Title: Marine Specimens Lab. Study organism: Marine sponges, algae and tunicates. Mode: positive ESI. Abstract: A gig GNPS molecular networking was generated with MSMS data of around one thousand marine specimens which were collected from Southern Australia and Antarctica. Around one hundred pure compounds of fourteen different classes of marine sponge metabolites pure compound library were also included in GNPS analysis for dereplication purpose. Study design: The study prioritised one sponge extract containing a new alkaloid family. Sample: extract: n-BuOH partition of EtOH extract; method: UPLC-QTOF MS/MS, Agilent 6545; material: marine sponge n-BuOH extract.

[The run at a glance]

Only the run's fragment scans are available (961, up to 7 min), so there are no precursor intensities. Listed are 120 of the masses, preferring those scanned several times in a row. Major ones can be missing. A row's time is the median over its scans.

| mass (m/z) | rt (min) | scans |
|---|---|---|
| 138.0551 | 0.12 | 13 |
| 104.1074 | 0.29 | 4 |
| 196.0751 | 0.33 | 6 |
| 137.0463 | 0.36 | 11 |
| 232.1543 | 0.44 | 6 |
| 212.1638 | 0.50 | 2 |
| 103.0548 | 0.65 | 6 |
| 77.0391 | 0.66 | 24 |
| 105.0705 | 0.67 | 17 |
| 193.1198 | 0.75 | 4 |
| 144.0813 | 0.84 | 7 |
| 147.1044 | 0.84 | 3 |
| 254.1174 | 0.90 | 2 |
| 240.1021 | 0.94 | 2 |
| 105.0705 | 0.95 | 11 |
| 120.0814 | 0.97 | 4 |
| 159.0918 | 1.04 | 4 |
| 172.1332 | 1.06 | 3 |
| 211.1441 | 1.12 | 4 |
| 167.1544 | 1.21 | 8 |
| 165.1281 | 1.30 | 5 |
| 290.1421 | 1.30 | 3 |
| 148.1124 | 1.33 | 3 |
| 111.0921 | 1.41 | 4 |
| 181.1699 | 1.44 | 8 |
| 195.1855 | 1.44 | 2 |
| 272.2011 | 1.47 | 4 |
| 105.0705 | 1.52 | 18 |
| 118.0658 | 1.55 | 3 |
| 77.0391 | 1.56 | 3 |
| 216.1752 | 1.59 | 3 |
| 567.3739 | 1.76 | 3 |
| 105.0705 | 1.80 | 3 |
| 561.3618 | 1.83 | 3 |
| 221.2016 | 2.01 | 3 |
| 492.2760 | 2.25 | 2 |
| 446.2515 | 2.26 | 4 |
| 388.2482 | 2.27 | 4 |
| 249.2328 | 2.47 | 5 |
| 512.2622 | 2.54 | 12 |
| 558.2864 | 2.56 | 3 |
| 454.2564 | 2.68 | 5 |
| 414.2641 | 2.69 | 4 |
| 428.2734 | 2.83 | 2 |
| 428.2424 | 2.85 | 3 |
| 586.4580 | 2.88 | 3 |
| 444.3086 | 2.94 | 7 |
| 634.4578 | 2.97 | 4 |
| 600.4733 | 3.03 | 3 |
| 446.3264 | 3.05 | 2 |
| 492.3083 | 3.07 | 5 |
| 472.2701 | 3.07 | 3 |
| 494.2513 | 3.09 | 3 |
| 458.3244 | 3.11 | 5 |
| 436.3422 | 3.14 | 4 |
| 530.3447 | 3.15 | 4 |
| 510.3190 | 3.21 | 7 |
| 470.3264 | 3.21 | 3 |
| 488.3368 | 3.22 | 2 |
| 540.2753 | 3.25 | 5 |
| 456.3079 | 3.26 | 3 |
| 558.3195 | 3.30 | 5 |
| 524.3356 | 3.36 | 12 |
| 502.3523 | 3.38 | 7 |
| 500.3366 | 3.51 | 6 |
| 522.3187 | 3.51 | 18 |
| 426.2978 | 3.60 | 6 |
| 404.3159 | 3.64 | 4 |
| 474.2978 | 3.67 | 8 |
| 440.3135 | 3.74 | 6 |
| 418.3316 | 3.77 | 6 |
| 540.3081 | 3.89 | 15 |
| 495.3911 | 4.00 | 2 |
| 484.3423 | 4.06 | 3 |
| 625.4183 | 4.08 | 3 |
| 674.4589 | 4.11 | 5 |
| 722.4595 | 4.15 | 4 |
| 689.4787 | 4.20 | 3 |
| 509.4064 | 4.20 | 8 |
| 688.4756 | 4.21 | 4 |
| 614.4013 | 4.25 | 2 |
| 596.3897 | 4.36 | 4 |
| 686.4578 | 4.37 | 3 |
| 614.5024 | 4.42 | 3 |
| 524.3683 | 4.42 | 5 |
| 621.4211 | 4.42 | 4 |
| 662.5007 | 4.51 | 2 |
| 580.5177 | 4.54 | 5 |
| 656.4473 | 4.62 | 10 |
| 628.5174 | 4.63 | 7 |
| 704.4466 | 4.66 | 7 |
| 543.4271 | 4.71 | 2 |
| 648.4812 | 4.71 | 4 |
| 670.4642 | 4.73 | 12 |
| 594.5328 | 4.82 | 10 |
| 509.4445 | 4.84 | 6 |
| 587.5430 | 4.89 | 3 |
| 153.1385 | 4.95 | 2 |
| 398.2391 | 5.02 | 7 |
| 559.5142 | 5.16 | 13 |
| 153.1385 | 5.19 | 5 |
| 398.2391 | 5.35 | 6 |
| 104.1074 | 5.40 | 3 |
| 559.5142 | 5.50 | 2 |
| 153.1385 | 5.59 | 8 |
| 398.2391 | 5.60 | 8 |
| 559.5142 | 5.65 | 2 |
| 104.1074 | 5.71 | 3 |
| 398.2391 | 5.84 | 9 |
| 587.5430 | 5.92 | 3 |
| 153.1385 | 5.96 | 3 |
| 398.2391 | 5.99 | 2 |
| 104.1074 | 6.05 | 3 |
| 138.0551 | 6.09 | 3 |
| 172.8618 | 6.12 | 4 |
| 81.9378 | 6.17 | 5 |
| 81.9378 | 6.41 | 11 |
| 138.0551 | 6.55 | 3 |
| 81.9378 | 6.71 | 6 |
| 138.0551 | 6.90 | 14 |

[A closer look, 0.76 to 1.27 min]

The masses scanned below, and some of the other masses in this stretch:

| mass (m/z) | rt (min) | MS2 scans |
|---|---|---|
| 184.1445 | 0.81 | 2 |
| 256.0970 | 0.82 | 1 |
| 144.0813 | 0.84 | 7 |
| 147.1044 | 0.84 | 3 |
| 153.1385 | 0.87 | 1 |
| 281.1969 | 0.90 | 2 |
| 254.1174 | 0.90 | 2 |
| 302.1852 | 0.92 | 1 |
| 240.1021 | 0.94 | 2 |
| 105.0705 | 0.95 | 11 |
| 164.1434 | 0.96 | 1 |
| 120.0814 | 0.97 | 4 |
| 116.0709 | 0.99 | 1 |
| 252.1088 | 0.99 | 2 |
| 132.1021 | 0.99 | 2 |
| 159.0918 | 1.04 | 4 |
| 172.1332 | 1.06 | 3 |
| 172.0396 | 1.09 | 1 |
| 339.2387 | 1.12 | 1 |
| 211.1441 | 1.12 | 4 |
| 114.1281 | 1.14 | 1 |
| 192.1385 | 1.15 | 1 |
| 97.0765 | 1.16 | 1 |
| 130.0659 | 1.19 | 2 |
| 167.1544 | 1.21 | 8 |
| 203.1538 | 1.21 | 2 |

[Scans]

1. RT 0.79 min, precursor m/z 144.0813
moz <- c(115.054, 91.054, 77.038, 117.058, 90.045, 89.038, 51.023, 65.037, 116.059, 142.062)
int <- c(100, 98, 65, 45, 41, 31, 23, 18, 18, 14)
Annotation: The ion is C10H10N+. (p = 1.00).
Fragment ions:
- m/z 51.023 C4H3+ (loss of C6H7N)
- m/z 65.037 C5H5+ (loss of C5H5N)
- m/z 77.038 C6H5+ (loss of C4H5N)
- m/z 89.038 C7H5+ (loss of C3H5N)
- m/z 91.054 C7H7+ (loss of C3H3N)
- m/z 115.054 C9H7+ (loss of CH3N)

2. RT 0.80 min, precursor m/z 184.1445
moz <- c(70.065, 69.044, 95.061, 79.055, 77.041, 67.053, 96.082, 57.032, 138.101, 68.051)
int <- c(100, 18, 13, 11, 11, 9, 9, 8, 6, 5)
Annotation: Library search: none. Tentative formulas, best first: C9H18N3O+ 0.40. Fragments with one fitting formula: 96.082 C6H10N+, 95.061 C5H7N2+, 79.055 C6H7+, 70.065 C4H8N+, 69.044 C3H5N2+, 57.032 C3H5O+.

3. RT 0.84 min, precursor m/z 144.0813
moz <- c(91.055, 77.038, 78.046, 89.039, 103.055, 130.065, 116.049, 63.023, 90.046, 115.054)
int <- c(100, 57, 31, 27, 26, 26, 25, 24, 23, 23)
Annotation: The ion is C10H10N+. (p = 0.98).
Fragment ions:
- m/z 63.023 C5H3+ (loss of C5H7N)
- m/z 77.038 C6H5+ (loss of C4H5N)
- m/z 89.039 C7H5+ (loss of C3H5N)
- m/z 91.055 C7H7+ (loss of C3H3N)
- m/z 103.055 C8H7+ (loss of C2H3N)
- m/z 115.054 C9H7+ (loss of CH3N)
- m/z 116.049 C8H6N+ (loss of C2H4)
- m/z 130.065 C9H8N+ (loss of CH2)

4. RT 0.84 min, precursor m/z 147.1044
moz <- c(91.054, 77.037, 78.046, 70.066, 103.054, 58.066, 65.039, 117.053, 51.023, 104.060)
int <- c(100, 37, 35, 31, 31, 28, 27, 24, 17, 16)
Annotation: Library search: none. No confident formula. Fragments with one fitting formula: 103.054 C8H7+.

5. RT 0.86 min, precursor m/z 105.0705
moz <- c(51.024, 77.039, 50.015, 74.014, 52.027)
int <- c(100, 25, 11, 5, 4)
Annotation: The ion is C8H9+. (p = 1.00).
Fragment ions:
- m/z 51.024 C4H3+ (loss of C4H6)
- m/z 77.039 C6H5+ (loss of C2H4)

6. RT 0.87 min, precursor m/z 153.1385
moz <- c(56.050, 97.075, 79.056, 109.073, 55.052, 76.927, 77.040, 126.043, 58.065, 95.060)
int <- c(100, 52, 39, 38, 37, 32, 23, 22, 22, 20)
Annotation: The ion is C9H17N2+. Much of the strong signal is not assigned to this ion.

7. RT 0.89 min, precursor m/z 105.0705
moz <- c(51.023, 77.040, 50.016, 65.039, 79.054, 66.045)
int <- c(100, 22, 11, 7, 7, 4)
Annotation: The ion is C8H9+. A better scan would help confirm this. (p = 0.98).
Fragment ions:
- m/z 51.023 C4H3+ (loss of C4H6)
- m/z 65.039 C5H5+ (loss of C3H4)
- m/z 77.040 C6H5+ (loss of C2H4)
- m/z 79.054 C6H7+ (loss of C2H2)

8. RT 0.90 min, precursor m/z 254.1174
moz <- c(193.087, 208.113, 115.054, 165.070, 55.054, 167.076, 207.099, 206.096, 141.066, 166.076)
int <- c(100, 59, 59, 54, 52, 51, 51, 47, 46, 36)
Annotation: Likely formula C16H15NO2 ([M+H]+, ion C16H16NO2+). (p = 0.89).
Fragment ions:
- m/z 55.054 C4H7+ (loss of C12H9NO2)
- m/z 115.054 C9H7+ (loss of C7H9NO2)
- m/z 165.070 C13H9+ (loss of C3H7NO2)
- m/z 206.096 C15H12N+ (loss of CH4O2)
- m/z 208.113 C15H14N+ (loss of CH2O2)

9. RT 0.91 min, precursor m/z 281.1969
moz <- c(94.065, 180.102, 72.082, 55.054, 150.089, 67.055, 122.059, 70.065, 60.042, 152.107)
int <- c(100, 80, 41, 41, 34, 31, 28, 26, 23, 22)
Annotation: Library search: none. Tentative formulas, best first: C14H25N4O2+ 0.10. Fragments with one fitting formula: 72.082 C4H10N+, 70.065 C4H8N+, 67.055 C5H7+, 55.054 C4H7+.

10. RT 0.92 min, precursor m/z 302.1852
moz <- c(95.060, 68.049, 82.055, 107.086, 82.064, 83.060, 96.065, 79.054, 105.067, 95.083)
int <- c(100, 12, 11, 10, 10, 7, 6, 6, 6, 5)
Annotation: Likely formula C17H23N3O2 ([M+H]+, ion C17H24N3O2+). (p = 0.85).
Fragment ions:
- m/z 68.049 C4H6N+
- m/z 79.054 C6H7+
- m/z 82.064 C5H8N+
- m/z 83.060 C4H7N2+
- m/z 95.060 C5H7N2+
- m/z 107.086 C8H11+ (loss of C9H13N3O2)

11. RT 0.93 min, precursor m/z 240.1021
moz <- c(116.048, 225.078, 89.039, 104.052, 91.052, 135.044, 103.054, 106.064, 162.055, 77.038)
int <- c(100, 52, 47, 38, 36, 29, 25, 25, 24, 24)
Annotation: Ion formula probably C15H14NO2+. (p = 0.57).
Fragment ions:
- m/z 77.038 C6H5+ (loss of C9H9NO2)
- m/z 89.039 C7H5+ (loss of C8H9NO2)
- m/z 103.054 C8H7+ (loss of C7H7NO2)
- m/z 106.064 C7H8N+ (loss of C8H6O2)
- m/z 116.048 C8H6N+ (loss of C7H8O2)
- m/z 135.044 C8H7O2+ (loss of C7H7N)
- m/z 162.055 C9H8NO2+ (loss of C6H6)

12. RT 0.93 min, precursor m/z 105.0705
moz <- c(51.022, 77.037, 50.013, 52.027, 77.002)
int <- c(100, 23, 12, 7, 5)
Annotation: The ion is C8H9+. A better scan would help confirm this. (p = 0.98).
Fragment ions:
- m/z 51.022 C4H3+ (loss of C4H6)
- m/z 77.037 C6H5+ (loss of C2H4)

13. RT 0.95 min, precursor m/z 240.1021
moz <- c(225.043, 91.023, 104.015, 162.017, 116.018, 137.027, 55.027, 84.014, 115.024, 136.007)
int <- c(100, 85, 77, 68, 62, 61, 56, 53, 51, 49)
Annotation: Ion formula probably C15H14NO2+. A better scan would help confirm this. Much of the strong signal is not assigned to this ion.

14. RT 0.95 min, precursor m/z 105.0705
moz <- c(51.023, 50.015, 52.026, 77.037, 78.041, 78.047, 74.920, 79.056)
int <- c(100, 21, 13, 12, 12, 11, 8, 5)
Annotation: Ion formula probably C8H9+. Possibly formed in the source. (p = 0.85).
Fragment ions:
- m/z 51.023 C4H3+ (loss of C4H6)

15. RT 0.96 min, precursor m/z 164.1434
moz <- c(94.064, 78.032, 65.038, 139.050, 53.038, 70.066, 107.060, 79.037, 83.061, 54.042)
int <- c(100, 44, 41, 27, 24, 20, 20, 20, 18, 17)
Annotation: Likely formula C11H17N ([M+H]+, ion C11H18N+). (p = 0.82).
Fragment ions:
- m/z 53.038 C4H5+ (loss of C7H13N)
- m/z 65.038 C5H5+ (loss of C6H13N)
- m/z 70.066 C4H8N+ (loss of C7H10)
- m/z 78.032 C5H4N+ (loss of C6H14)
- m/z 94.064 C6H8N+ (loss of C5H10)
Ranked candidates:
- 3-methyl-1-pentylpyridin-1-ium, CCCCC[n+]1cccc(C)c1 as [M]+, p=0.10
- 3-hexylpyridine, CCCCCCc1cccnc1 as [M+H]+, p=0.08
- none of these, p=0.82

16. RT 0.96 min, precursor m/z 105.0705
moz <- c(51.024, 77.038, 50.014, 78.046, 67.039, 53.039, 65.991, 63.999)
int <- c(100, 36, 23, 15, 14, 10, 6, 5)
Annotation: The ion is C8H9+. (p = 1.00).
Fragment ions:
- m/z 51.024 C4H3+ (loss of C4H6)
- m/z 53.039 C4H5+ (loss of C4H4)
- m/z 77.038 C6H5+ (loss of C2H4)

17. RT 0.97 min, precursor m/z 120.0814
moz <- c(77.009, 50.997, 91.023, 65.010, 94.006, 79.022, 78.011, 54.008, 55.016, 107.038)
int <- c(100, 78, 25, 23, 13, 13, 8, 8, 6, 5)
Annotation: The ion is C8H10N+. A better scan would help confirm this. Much of the strong signal is not assigned to this ion.

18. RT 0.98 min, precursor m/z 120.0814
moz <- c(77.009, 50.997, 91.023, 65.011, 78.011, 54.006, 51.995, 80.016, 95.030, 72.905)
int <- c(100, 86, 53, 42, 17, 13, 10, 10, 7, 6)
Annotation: The ion is C8H10N+. A better scan would help confirm this. Much of the strong signal is not assigned to this ion.

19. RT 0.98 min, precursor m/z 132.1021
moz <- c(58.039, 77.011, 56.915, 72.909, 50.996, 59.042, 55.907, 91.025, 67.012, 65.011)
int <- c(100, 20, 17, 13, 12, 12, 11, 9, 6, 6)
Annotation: Ion formula probably C6H14NO2+. A better scan would help confirm this. Much of the strong signal is not assigned to this ion.

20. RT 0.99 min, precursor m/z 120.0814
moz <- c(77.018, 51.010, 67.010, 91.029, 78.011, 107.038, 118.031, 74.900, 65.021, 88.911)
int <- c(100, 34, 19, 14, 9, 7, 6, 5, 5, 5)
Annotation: The ion is C8H10N+. A better scan would help confirm this. Much of the strong signal is not assigned to this ion.

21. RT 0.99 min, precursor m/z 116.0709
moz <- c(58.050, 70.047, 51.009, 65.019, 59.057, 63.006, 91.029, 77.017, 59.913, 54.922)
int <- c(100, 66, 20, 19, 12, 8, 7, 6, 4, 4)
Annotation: The ion is C5H10NO2+. Much of the strong signal is not assigned to this ion.

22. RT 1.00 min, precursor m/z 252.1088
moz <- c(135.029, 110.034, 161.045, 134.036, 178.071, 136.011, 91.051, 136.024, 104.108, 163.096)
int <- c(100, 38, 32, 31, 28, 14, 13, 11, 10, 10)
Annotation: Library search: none. Tentative formulas, best first: C10H14N5O3+ 0.75. The first would be C10H13N5O3 as [M+H]+. Assuming C10H14N5O3+: assigned ions: 178.071 C7H8N5O+, 161.045 C7H5N4O+, 135.029 C5H3N4O+, 110.034 C4H4N3O+, 91.051 C2H7N2O2+. Precursor loses C3H9NO2 to 161.045.

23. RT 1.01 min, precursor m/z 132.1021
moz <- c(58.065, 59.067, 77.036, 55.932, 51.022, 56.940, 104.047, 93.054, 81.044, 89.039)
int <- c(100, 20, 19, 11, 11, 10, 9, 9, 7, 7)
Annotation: Likely formula C6H13NO2 ([M+H]+, ion C6H14NO2+). (p = 0.80).
Fragment ions:
- m/z 51.022 C4H3+
- m/z 58.065 C3H8N+ (loss of C3H6O2)

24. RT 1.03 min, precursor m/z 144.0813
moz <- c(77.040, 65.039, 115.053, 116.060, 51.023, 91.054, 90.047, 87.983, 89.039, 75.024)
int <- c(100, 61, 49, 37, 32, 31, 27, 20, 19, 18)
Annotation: Ion formula probably C10H10N+. (p = 0.86).
Fragment ions:
- m/z 51.023 C4H3+ (loss of C6H7N)
- m/z 65.039 C5H5+ (loss of C5H5N)
- m/z 77.040 C6H5+ (loss of C4H5N)
- m/z 89.039 C7H5+ (loss of C3H5N)
- m/z 91.054 C7H7+ (loss of C3H3N)
- m/z 115.053 C9H7+ (loss of CH3N)

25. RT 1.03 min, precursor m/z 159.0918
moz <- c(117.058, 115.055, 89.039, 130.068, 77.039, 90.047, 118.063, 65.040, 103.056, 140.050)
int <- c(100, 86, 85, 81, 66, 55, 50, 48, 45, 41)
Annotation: The ion is C10H11N2+. (p = 0.99).
Fragment ions:
- m/z 65.040 C5H5+ (loss of C5H6N2)
- m/z 77.039 C6H5+ (loss of C4H6N2)
- m/z 89.039 C7H5+ (loss of C3H6N2)
- m/z 115.055 C9H7+ (loss of CH4N2)

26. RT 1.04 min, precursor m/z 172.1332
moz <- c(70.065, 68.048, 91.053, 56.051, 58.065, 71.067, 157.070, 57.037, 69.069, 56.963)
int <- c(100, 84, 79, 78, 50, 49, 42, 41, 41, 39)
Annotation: Likely formula C9H17NO2 ([M+H]+, ion C9H18NO2+). Much of the strong signal is not assigned to this ion.

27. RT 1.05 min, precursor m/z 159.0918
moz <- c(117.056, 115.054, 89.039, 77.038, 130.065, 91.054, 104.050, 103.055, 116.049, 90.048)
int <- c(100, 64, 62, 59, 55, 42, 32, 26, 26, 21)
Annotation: Likely formula C10H10N2 ([M+H]+, ion C10H11N2+). (p = 0.92).
Fragment ions:
- m/z 77.038 C6H5+ (loss of C4H6N2)
- m/z 89.039 C7H5+ (loss of C3H6N2)
- m/z 91.054 C7H7+ (loss of C3H4N2)
- m/z 103.055 C8H7+ (loss of C2H4N2)
- m/z 104.050 C7H6N+ (loss of C3H5N)
- m/z 115.054 C9H7+ (loss of CH4N2)
- m/z 116.049 C8H6N+ (loss of C2H5N)
- m/z 130.065 C9H8N+ (loss of CH3N)

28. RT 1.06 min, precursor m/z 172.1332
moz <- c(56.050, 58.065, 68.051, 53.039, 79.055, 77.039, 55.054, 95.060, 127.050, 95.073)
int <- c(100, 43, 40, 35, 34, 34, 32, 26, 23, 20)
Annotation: Likely formula C9H17NO2 ([M+H]+, ion C9H18NO2+). (p = 0.83).
Fragment ions:
- m/z 53.039 C4H5+ (loss of C5H13NO2)
- m/z 55.054 C4H7+ (loss of C5H11NO2)
- m/z 56.050 C3H6N+ (loss of C6H12O2)
- m/z 58.065 C3H8N+ (loss of C6H10O2)
- m/z 68.051 C4H6N+ (loss of C5H12O2)
- m/z 77.039 C6H5+
- m/z 79.055 C6H7+

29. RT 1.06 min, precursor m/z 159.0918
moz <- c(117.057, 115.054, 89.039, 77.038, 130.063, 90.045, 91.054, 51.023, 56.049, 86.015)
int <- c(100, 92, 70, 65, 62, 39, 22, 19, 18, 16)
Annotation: Likely formula C10H10N2 ([M+H]+, ion C10H11N2+). (p = 0.92).
Fragment ions:
- m/z 51.023 C4H3+ (loss of C6H8N2)
- m/z 56.049 C3H6N+ (loss of C7H5N)
- m/z 77.038 C6H5+ (loss of C4H6N2)
- m/z 89.039 C7H5+ (loss of C3H6N2)
- m/z 91.054 C7H7+ (loss of C3H4N2)
- m/z 115.054 C9H7+ (loss of CH4N2)

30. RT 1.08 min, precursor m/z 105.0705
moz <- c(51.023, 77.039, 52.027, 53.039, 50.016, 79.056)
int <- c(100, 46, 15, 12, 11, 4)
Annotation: The ion is C8H9+. (p = 1.00).
Fragment ions:
- m/z 51.023 C4H3+ (loss of C4H6)
- m/z 53.039 C4H5+ (loss of C4H4)
- m/z 77.039 C6H5+ (loss of C2H4)

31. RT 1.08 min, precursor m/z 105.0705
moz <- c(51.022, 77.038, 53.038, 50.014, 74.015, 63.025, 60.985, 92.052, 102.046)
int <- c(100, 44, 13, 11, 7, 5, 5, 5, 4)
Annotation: The ion is C8H9+. (p = 1.00).
Fragment ions:
- m/z 51.022 C4H3+ (loss of C4H6)
- m/z 53.038 C4H5+ (loss of C4H4)
- m/z 77.038 C6H5+ (loss of C2H4)

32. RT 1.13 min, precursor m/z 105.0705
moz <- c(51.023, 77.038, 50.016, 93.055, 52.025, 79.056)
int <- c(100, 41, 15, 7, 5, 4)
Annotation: The ion is C8H9+. A better scan would help confirm this. (p = 0.98).
Fragment ions:
- m/z 51.023 C4H3+ (loss of C4H6)
- m/z 77.038 C6H5+ (loss of C2H4)

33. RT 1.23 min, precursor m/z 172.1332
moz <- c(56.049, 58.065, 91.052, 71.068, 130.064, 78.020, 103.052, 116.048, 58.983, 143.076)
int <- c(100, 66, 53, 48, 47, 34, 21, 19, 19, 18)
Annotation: Likely formula C9H17NO2 ([M+H]+, ion C9H18NO2+). Much of the strong signal is not assigned to this ion.

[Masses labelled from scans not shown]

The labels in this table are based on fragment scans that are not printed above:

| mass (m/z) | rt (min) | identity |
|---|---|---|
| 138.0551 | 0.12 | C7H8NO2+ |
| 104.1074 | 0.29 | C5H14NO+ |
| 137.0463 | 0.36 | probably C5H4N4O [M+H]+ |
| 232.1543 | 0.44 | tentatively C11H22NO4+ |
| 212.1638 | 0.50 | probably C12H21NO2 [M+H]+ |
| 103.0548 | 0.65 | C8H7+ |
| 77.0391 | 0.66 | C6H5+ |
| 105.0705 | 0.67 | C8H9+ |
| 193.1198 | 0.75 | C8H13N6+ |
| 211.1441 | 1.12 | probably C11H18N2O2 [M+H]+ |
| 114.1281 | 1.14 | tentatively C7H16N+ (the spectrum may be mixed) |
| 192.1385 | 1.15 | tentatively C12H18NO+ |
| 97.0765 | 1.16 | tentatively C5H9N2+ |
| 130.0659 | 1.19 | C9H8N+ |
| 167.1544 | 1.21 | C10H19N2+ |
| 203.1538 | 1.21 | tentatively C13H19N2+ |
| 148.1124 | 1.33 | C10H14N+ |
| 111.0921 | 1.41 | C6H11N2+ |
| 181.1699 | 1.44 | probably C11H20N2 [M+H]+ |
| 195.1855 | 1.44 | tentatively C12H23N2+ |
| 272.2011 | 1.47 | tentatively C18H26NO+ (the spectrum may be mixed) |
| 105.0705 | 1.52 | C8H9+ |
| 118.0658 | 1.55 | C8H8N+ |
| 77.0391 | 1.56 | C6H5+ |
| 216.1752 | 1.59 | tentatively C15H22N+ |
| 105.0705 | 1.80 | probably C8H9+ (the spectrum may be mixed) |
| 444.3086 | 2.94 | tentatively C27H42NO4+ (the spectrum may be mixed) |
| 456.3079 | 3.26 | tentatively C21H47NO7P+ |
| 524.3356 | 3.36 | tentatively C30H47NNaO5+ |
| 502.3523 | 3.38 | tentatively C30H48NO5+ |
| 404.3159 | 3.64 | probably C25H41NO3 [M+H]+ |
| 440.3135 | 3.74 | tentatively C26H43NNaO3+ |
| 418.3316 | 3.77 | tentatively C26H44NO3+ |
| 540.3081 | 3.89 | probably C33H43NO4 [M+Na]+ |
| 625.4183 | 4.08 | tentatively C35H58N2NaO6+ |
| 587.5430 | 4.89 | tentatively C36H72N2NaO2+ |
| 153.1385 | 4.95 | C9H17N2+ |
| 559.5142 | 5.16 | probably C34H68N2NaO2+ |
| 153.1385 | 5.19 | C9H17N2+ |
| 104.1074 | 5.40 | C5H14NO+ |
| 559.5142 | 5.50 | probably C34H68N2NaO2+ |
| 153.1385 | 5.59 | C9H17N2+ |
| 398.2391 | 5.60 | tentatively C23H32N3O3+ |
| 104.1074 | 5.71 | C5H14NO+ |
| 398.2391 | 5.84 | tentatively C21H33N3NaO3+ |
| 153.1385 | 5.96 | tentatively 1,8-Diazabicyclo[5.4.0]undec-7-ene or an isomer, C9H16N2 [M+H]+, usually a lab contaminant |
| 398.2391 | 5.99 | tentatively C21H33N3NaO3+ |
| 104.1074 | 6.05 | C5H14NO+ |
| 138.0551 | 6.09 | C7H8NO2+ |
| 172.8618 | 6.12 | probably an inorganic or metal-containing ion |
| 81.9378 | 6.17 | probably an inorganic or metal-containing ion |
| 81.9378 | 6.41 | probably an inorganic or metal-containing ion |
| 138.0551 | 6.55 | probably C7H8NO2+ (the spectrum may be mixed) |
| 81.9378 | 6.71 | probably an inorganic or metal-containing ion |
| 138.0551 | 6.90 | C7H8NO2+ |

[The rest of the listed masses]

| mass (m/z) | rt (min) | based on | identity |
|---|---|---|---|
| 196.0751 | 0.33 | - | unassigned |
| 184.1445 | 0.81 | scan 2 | unassigned |
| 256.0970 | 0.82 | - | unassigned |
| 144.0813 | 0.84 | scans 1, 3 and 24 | C10H10N+ |
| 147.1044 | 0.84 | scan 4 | unassigned |
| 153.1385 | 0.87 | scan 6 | probably C9H17N2+ (the spectrum may be mixed) |
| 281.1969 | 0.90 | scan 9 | unassigned |
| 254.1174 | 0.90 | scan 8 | probably C16H15NO2 [M+H]+ |
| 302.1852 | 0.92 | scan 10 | probably C17H23N3O2 [M+H]+ |
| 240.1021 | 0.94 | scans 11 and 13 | tentatively C15H14NO2+ |
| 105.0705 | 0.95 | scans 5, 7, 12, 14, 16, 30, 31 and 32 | C8H9+ |
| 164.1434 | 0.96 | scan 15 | probably C11H17N [M+H]+ |
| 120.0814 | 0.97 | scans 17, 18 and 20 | probably C8H10N+ (the spectrum may be mixed) |
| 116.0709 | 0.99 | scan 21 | probably C5H10NO2+ (the spectrum may be mixed) |
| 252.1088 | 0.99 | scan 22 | unassigned |
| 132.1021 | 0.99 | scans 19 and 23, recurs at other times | probably C6H13NO2 [M+H]+ (perhaps background, or a peak's tail) |
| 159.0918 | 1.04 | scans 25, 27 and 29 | probably C10H10N2 [M+H]+ |
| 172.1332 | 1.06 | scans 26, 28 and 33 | probably C9H17NO2 [M+H]+ (the spectrum may be mixed) |
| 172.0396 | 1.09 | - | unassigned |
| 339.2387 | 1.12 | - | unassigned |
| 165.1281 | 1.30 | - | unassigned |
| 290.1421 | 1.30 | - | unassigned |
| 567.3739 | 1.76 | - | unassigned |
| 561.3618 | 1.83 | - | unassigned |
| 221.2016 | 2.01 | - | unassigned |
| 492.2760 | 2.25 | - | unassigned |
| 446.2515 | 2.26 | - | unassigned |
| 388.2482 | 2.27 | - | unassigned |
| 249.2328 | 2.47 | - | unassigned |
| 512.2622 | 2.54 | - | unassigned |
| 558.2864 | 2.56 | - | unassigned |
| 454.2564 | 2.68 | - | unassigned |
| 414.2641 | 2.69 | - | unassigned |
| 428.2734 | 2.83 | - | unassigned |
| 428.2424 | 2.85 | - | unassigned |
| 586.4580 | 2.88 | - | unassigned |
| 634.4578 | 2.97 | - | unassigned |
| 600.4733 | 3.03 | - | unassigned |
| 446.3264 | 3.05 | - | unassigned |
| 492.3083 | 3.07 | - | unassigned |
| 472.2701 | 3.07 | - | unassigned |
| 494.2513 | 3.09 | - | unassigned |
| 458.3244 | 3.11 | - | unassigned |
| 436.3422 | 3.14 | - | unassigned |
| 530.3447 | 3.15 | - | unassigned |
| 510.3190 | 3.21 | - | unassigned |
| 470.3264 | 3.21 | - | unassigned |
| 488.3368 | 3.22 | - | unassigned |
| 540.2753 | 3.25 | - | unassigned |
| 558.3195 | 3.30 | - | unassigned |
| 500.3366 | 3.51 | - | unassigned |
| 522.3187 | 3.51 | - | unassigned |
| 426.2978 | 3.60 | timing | probably [M+Na]+ of the molecule that gives 404.3159 (C25H41NO3) |
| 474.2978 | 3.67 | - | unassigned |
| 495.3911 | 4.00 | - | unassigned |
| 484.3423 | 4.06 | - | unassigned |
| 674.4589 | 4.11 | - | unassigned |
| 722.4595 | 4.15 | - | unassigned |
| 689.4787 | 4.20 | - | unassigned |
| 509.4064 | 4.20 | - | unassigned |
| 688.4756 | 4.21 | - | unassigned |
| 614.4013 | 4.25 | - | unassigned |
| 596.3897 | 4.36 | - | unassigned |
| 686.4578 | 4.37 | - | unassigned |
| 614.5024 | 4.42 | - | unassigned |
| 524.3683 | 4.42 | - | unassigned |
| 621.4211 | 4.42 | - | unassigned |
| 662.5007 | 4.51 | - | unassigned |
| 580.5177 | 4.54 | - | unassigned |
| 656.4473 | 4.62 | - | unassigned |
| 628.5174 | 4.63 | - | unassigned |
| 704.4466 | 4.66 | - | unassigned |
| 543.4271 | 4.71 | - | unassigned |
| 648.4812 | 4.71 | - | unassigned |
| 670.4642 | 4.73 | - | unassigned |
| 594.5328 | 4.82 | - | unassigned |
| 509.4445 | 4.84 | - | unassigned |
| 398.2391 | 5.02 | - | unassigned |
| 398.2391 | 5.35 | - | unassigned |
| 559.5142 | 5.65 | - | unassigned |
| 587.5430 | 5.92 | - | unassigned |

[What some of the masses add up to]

- At 3.64 min, 2 masses probably come from one molecule, C25H41NO3: 404.3159 [M+H]+ and 426.2978 [M+Na]+.